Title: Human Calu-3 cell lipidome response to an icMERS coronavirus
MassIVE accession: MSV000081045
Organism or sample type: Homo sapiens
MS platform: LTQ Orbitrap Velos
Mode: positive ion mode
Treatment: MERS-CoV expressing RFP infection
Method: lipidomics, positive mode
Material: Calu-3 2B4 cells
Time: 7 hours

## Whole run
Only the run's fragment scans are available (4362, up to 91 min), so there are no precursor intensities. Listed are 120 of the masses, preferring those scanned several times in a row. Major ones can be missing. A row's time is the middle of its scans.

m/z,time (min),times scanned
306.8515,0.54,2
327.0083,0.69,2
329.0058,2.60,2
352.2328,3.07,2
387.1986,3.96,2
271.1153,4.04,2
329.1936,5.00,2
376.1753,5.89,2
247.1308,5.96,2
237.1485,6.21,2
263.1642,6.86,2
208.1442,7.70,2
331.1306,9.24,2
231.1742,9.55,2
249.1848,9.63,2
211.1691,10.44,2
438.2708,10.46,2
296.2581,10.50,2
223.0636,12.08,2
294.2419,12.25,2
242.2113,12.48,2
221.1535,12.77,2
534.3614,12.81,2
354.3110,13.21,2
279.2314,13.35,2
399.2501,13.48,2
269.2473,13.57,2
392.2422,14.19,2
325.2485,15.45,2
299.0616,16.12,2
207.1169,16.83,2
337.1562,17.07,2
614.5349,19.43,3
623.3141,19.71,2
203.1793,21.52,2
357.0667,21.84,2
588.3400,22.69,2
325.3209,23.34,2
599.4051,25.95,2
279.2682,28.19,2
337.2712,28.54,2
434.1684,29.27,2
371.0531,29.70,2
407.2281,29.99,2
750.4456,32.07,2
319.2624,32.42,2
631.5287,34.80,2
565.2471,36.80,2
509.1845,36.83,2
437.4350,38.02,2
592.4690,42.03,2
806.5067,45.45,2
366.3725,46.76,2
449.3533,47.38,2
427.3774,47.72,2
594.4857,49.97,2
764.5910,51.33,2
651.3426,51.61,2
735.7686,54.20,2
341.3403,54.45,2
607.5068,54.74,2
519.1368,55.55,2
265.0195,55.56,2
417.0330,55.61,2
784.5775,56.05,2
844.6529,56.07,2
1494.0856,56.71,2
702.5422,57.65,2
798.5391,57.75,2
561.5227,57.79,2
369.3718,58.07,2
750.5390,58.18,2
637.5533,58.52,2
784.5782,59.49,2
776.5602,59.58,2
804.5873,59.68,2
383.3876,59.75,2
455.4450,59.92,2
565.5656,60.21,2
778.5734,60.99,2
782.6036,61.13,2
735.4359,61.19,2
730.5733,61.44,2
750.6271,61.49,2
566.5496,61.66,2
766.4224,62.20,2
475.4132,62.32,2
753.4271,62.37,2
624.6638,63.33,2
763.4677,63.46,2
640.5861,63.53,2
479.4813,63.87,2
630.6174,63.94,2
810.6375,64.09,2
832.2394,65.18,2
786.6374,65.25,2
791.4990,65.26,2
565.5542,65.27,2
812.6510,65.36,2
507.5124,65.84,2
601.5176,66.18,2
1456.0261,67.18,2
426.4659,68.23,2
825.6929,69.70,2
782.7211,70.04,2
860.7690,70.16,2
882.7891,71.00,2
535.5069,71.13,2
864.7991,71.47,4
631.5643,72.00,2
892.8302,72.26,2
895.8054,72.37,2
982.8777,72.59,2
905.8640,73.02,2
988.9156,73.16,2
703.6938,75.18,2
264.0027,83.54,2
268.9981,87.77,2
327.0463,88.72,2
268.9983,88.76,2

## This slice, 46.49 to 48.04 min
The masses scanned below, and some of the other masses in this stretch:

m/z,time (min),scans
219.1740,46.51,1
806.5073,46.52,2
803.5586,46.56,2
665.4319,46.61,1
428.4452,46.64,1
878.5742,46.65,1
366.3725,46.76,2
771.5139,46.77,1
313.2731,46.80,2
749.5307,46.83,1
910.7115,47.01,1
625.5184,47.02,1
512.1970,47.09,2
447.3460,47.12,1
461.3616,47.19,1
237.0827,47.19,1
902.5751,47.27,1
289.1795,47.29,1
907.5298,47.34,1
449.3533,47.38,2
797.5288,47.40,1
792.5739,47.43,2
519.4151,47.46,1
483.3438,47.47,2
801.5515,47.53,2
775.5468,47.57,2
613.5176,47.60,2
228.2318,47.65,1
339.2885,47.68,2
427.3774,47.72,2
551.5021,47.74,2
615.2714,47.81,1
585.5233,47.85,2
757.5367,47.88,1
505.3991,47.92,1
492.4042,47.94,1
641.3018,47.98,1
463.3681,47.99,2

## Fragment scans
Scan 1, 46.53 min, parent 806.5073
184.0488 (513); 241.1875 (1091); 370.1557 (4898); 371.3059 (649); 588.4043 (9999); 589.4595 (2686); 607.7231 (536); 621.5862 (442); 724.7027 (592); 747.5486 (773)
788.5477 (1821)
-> C48H69N3NaO6+; most likely C48H69N3O6 as [M+Na]+. No structure assigned. Estimated probability 0.75. Likely class: Benzene and substituted derivatives. This scan alone may not settle the call.
Peak assignments:
- 184.0488 C8H7N3NaO+
- 241.1875 C11H26N2NaO2+
- 371.3059 C24H39N2O+

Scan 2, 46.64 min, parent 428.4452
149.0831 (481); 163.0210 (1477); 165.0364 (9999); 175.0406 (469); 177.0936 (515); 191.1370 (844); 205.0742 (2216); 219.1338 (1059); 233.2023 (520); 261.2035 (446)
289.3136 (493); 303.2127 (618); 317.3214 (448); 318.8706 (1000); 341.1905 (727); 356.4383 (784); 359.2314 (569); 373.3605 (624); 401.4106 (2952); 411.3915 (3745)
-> Ion formula C27H58NO2+; adduct and structure open. This scan alone may not settle the call.

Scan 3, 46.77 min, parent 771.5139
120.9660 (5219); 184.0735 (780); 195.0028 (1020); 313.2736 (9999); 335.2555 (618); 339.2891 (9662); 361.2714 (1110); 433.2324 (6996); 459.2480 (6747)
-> Best ion formula, uncertain: C40H77NaO10P+.
Peak assignments:
- 195.0028 C3H9NaO6P+
- 313.2736 C19H37O3+
- 335.2555 C19H36NaO3+
- 339.2891 C21H39O3+
- 361.2714 C21H38NaO3+
- 433.2324 C19H39NaO7P+
- 459.2480 C21H41NaO7P+

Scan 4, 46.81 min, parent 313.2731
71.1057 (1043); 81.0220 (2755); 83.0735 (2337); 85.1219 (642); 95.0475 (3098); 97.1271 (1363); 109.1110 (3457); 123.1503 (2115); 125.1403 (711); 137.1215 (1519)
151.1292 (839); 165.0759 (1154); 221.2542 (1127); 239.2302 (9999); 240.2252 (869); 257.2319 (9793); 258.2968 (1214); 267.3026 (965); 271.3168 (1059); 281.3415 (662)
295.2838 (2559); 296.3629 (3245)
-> Best ion formula, uncertain: C19H37O3+. This scan alone may not settle the call. Much of the strong signal is not assigned to this ion.

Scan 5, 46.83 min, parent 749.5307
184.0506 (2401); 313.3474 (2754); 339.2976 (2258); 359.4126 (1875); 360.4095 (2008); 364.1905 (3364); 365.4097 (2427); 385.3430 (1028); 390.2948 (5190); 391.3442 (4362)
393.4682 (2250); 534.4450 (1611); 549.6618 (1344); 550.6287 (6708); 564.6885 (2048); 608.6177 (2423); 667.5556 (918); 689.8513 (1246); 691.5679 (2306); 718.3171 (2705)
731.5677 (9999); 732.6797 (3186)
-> Best ion formula, uncertain: C40H78O10P+. Another ion of the same compound would help confirm this. Much of the strong signal is not assigned to this ion.

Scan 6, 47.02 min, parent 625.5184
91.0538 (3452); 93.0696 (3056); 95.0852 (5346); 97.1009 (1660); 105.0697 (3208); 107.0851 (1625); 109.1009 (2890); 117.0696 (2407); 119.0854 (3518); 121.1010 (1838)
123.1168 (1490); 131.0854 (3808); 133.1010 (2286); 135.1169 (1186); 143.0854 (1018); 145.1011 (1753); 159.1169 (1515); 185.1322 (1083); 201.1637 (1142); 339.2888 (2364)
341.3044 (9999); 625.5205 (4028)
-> Best ion formula, uncertain: C41H69O4+.
Peak assignments:
- 91.0538 C7H7+
- 93.0696 C7H9+
- 95.0852 C7H11+
- 97.1009 C7H13+
- 105.0697 C8H9+
- 107.0851 C8H11+
- 109.1009 C8H13+
- 117.0696 C9H9+
- 119.0854 C9H11+
- 121.1010 C9H13+
- 123.1168 C9H15+
- 131.0854 C10H11+
- 133.1010 C10H13+
- 135.1169 C10H15+
- 143.0854 C11H11+
- 145.1011 C11H13+
- 159.1169 C12H15+
- 185.1322 C14H17+
- 201.1637 C15H21+
- 339.2888 C21H39O3+
- 341.3044 C21H41O3+
- 625.5205 C41H69O4+ (precursor)

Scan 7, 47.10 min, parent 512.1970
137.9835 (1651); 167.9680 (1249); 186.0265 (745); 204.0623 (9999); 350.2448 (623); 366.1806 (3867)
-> [M+H-H2O]+ of C20H35NO15; a weak lead is globo-H, CC(=O)NC1C(O)OC(CO)C(O)C1OC1OC(CO)C(O)C(O)C1OC1OC(C)C(O)C(O)C1O or something close to it. Estimated probability 0.52. Likely class: Organooxygen compounds. This scan alone may not settle the call.
Structure candidates for C20H35NO15 [M+H-H2O]+, most likely first:
- globo-H, CC(=O)NC1C(O)OC(CO)C(O)C1OC1OC(CO)C(O)C(O)C1OC1OC(C)C(O)C(O)C1O (0.28)
- Glycan Le-X Trisaccharide, CC(=O)NC1C(O)OC(CO)C(OC2OC(CO)C(O)C(O)C2O)C1OC1OC(C)C(O)C(O)C1O (0.07)
- Glycan Le-A Trisaccharide, CC(=O)NC1C(O)OC(CO)C(OC2OC(C)C(O)C(O)C2O)C1OC1OC(CO)C(O)C(O)C1O (0.05)
- other (0.60)

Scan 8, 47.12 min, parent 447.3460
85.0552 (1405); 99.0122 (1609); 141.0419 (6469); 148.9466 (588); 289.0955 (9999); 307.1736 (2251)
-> Best ion formula, uncertain: C28H47O4+. This scan alone may not settle the call. Much of the strong signal is not assigned to this ion.

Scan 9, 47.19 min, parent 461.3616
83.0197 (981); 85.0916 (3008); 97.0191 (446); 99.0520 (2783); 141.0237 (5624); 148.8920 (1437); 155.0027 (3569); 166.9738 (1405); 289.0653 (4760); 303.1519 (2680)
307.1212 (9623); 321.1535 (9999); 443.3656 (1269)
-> Best ion formula, uncertain: C29H49O4+. This scan alone may not settle the call. Much of the strong signal is not assigned to this ion.

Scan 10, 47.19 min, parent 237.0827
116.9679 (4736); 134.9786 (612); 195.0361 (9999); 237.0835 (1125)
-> Likely inorganic or metal-containing ion. Estimated probability 0.93.

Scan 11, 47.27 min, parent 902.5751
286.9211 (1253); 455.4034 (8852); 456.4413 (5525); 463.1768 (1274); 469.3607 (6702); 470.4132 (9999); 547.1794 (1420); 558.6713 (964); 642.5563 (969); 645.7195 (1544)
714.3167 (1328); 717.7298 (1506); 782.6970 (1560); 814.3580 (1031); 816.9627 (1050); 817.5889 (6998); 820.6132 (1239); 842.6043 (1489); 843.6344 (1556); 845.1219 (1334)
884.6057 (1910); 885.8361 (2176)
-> Ion formula C47H85NO13P+; adduct and structure open. Another ion of the same compound would help confirm this.

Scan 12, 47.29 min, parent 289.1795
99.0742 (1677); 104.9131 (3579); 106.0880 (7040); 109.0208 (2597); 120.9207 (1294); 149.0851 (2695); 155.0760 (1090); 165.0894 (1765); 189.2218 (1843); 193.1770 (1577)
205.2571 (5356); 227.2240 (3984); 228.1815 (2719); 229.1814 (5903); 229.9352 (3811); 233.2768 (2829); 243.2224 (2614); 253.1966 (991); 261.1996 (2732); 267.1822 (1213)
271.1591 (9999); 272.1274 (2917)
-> Best ion formula, uncertain: C18H25O3+. This scan alone may not settle the call. Much of the strong signal is not assigned to this ion.

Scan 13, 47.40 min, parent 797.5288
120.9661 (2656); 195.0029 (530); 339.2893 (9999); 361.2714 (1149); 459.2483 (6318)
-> Best ion formula, uncertain: C42H79NaO10P+.
Peak assignments:
- 195.0029 C3H9NaO6P+
- 339.2893 C21H39O3+
- 361.2714 C21H38NaO3+
- 459.2483 C21H41NaO7P+

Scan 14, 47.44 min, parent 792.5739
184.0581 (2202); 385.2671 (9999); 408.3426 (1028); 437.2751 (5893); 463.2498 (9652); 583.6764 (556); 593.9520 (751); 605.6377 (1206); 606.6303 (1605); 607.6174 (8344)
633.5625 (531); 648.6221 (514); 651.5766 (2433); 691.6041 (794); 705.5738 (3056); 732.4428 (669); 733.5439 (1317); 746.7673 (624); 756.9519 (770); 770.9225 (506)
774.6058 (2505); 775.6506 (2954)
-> Best ion formula, uncertain: C42H83NO10P+.

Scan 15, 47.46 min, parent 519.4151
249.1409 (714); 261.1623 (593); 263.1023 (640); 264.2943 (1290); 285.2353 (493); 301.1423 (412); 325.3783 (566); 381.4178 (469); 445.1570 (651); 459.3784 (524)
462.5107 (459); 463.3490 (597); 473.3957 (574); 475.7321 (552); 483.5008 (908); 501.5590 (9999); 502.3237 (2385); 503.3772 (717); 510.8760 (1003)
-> Best ion formula, uncertain: C31H55N2O4+. This scan alone may not settle the call. Much of the strong signal is not assigned to this ion.

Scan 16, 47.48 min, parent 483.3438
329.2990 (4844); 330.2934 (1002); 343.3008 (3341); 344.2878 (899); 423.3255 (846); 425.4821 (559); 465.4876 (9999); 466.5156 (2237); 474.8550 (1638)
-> Ion formula C29H48NaO4+; adduct and structure open. This scan alone may not settle the call.

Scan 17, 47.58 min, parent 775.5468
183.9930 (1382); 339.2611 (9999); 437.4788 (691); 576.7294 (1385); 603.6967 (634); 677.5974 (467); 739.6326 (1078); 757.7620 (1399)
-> Best ion formula, uncertain: C42H80O10P+. This scan alone may not settle the call. Much of the strong signal is not assigned to this ion.

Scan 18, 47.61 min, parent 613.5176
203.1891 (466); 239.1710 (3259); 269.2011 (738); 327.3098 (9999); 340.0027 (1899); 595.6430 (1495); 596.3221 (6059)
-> Best ion formula, uncertain: C40H69O4+. Much of the strong signal is not assigned to this ion.

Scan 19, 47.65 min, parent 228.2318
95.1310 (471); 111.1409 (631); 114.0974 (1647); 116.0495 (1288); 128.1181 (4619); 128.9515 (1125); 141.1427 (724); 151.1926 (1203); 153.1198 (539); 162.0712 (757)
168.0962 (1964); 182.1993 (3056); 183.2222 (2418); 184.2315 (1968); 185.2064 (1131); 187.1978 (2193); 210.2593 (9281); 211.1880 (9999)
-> Not annotated.

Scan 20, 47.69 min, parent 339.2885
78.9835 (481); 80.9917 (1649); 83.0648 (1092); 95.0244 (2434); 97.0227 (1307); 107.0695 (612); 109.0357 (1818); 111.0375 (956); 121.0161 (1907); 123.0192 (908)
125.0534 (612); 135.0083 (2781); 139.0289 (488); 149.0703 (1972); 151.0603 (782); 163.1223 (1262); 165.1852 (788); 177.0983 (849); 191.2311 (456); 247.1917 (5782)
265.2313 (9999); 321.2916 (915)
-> Ion formula C21H39O3+; adduct and structure open. This scan alone may not settle the call. Much of the strong signal is not assigned to this ion.

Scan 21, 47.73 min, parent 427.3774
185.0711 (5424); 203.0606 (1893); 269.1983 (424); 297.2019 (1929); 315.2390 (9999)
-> Ion formula C26H51O4+; adduct and structure open. This scan alone may not settle the call. Much of the strong signal is not assigned to this ion.

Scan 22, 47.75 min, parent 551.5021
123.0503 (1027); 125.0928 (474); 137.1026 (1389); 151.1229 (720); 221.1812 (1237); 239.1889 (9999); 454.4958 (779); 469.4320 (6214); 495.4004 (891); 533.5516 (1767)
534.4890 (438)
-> Ion formula C35H67O4+; adduct and structure open. This scan alone may not settle the call.

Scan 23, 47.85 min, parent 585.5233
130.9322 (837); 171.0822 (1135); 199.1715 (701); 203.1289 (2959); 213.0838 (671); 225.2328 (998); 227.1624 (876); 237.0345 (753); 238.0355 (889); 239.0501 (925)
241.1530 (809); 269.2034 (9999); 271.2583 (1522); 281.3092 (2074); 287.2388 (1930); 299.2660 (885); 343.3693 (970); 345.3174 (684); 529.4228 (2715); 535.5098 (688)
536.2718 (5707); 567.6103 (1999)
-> Best ion formula, uncertain: C39H69O3+. This scan alone may not settle the call. Much of the strong signal is not assigned to this ion.

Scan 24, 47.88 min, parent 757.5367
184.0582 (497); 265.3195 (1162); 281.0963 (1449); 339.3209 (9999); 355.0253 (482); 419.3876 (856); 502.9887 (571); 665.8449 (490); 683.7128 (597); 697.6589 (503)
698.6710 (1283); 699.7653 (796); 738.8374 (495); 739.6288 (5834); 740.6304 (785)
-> Best ion formula, uncertain: C42H78O9P+.

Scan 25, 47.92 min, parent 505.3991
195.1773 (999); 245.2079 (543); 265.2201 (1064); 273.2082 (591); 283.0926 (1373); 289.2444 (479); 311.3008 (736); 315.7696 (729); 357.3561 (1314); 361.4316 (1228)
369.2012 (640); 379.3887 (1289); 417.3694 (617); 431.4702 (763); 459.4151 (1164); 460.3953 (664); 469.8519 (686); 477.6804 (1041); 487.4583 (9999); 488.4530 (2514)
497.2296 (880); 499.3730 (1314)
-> Best ion formula, uncertain: C30H53N2O4+. This scan alone may not settle the call.

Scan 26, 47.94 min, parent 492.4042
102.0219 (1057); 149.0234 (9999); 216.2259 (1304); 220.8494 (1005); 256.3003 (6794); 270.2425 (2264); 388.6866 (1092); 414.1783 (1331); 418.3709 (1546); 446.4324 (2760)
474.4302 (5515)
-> Best ion formula, uncertain: C30H54NO4+. This scan alone may not settle the call. Estimated probability 0.84.
Peak assignments:
- 149.0234 C8H5O3+
- 256.3003 C17H38N+
- 270.2425 C16H32NO2+

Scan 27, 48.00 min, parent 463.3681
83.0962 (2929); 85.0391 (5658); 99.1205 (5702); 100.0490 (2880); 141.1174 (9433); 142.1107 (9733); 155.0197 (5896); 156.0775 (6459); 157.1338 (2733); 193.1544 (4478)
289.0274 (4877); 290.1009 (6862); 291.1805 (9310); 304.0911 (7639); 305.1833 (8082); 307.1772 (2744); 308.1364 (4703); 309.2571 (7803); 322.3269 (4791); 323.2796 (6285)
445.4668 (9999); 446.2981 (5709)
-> Fragments with one fitting formula: 157.1338 C8H17N2O+, 85.0391 C3H5N2O+.

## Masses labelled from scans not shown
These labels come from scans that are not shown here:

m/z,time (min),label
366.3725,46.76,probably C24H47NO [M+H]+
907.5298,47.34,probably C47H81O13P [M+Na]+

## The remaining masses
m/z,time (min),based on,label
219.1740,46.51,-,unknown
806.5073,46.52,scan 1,probably C48H69N3O6 [M+Na]+
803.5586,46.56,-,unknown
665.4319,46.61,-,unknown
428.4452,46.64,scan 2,probably C27H58NO2+
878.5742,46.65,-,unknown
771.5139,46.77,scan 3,tentatively C40H77NaO10P+
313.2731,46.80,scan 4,tentatively C19H37O3+ (the spectrum may be mixed)
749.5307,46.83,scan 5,tentatively C40H78O10P+ (the spectrum may be mixed)
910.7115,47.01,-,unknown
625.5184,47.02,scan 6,tentatively C41H69O4+
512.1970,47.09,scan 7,"tentatively globo-H or an isomer, C20H35NO15 [M+H-H2O]+"
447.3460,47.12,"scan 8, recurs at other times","tentatively C28H47O4+ (the spectrum may be mixed) (perhaps background, or a peak's tail)"
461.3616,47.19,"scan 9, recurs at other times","tentatively C29H49O4+ (the spectrum may be mixed) (perhaps background, or a peak's tail)"
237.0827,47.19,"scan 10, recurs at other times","probably an inorganic or metal-containing ion (perhaps background, or a peak's tail)"
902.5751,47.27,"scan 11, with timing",probably [M+NH4]+ of the molecule that gives 907.5298 (C47H81O13P)
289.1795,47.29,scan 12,tentatively C18H25O3+ (the spectrum may be mixed)
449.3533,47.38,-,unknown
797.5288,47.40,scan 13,tentatively C42H79NaO10P+
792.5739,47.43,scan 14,tentatively C42H83NO10P+
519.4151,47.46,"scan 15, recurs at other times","tentatively C31H55N2O4+ (the spectrum may be mixed) (perhaps background, or a peak's tail)"
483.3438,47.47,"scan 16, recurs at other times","probably C29H48NaO4+ (perhaps background, or a peak's tail)"
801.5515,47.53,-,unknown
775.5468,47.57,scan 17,tentatively C42H80O10P+ (the spectrum may be mixed)
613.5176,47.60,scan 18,tentatively C40H69O4+ (the spectrum may be mixed)
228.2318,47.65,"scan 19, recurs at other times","unknown (perhaps background, or a peak's tail)"
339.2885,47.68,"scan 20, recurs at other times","probably C21H39O3+ (the spectrum may be mixed) (perhaps background, or a peak's tail)"
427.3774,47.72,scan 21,probably C26H51O4+ (the spectrum may be mixed)
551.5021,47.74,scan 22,probably C35H67O4+
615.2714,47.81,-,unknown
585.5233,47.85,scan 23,tentatively C39H69O3+ (the spectrum may be mixed)
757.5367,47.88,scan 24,tentatively C42H78O9P+
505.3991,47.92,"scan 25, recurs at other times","tentatively C30H53N2O4+ (perhaps background, or a peak's tail)"
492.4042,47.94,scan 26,tentatively C30H54NO4+
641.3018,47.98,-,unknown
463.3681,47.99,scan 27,unknown

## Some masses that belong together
- At 47.34 min, 2 masses probably come from one molecule, C47H81O13P: 907.5298 [M+Na]+ and 902.5751 [M+NH4]+.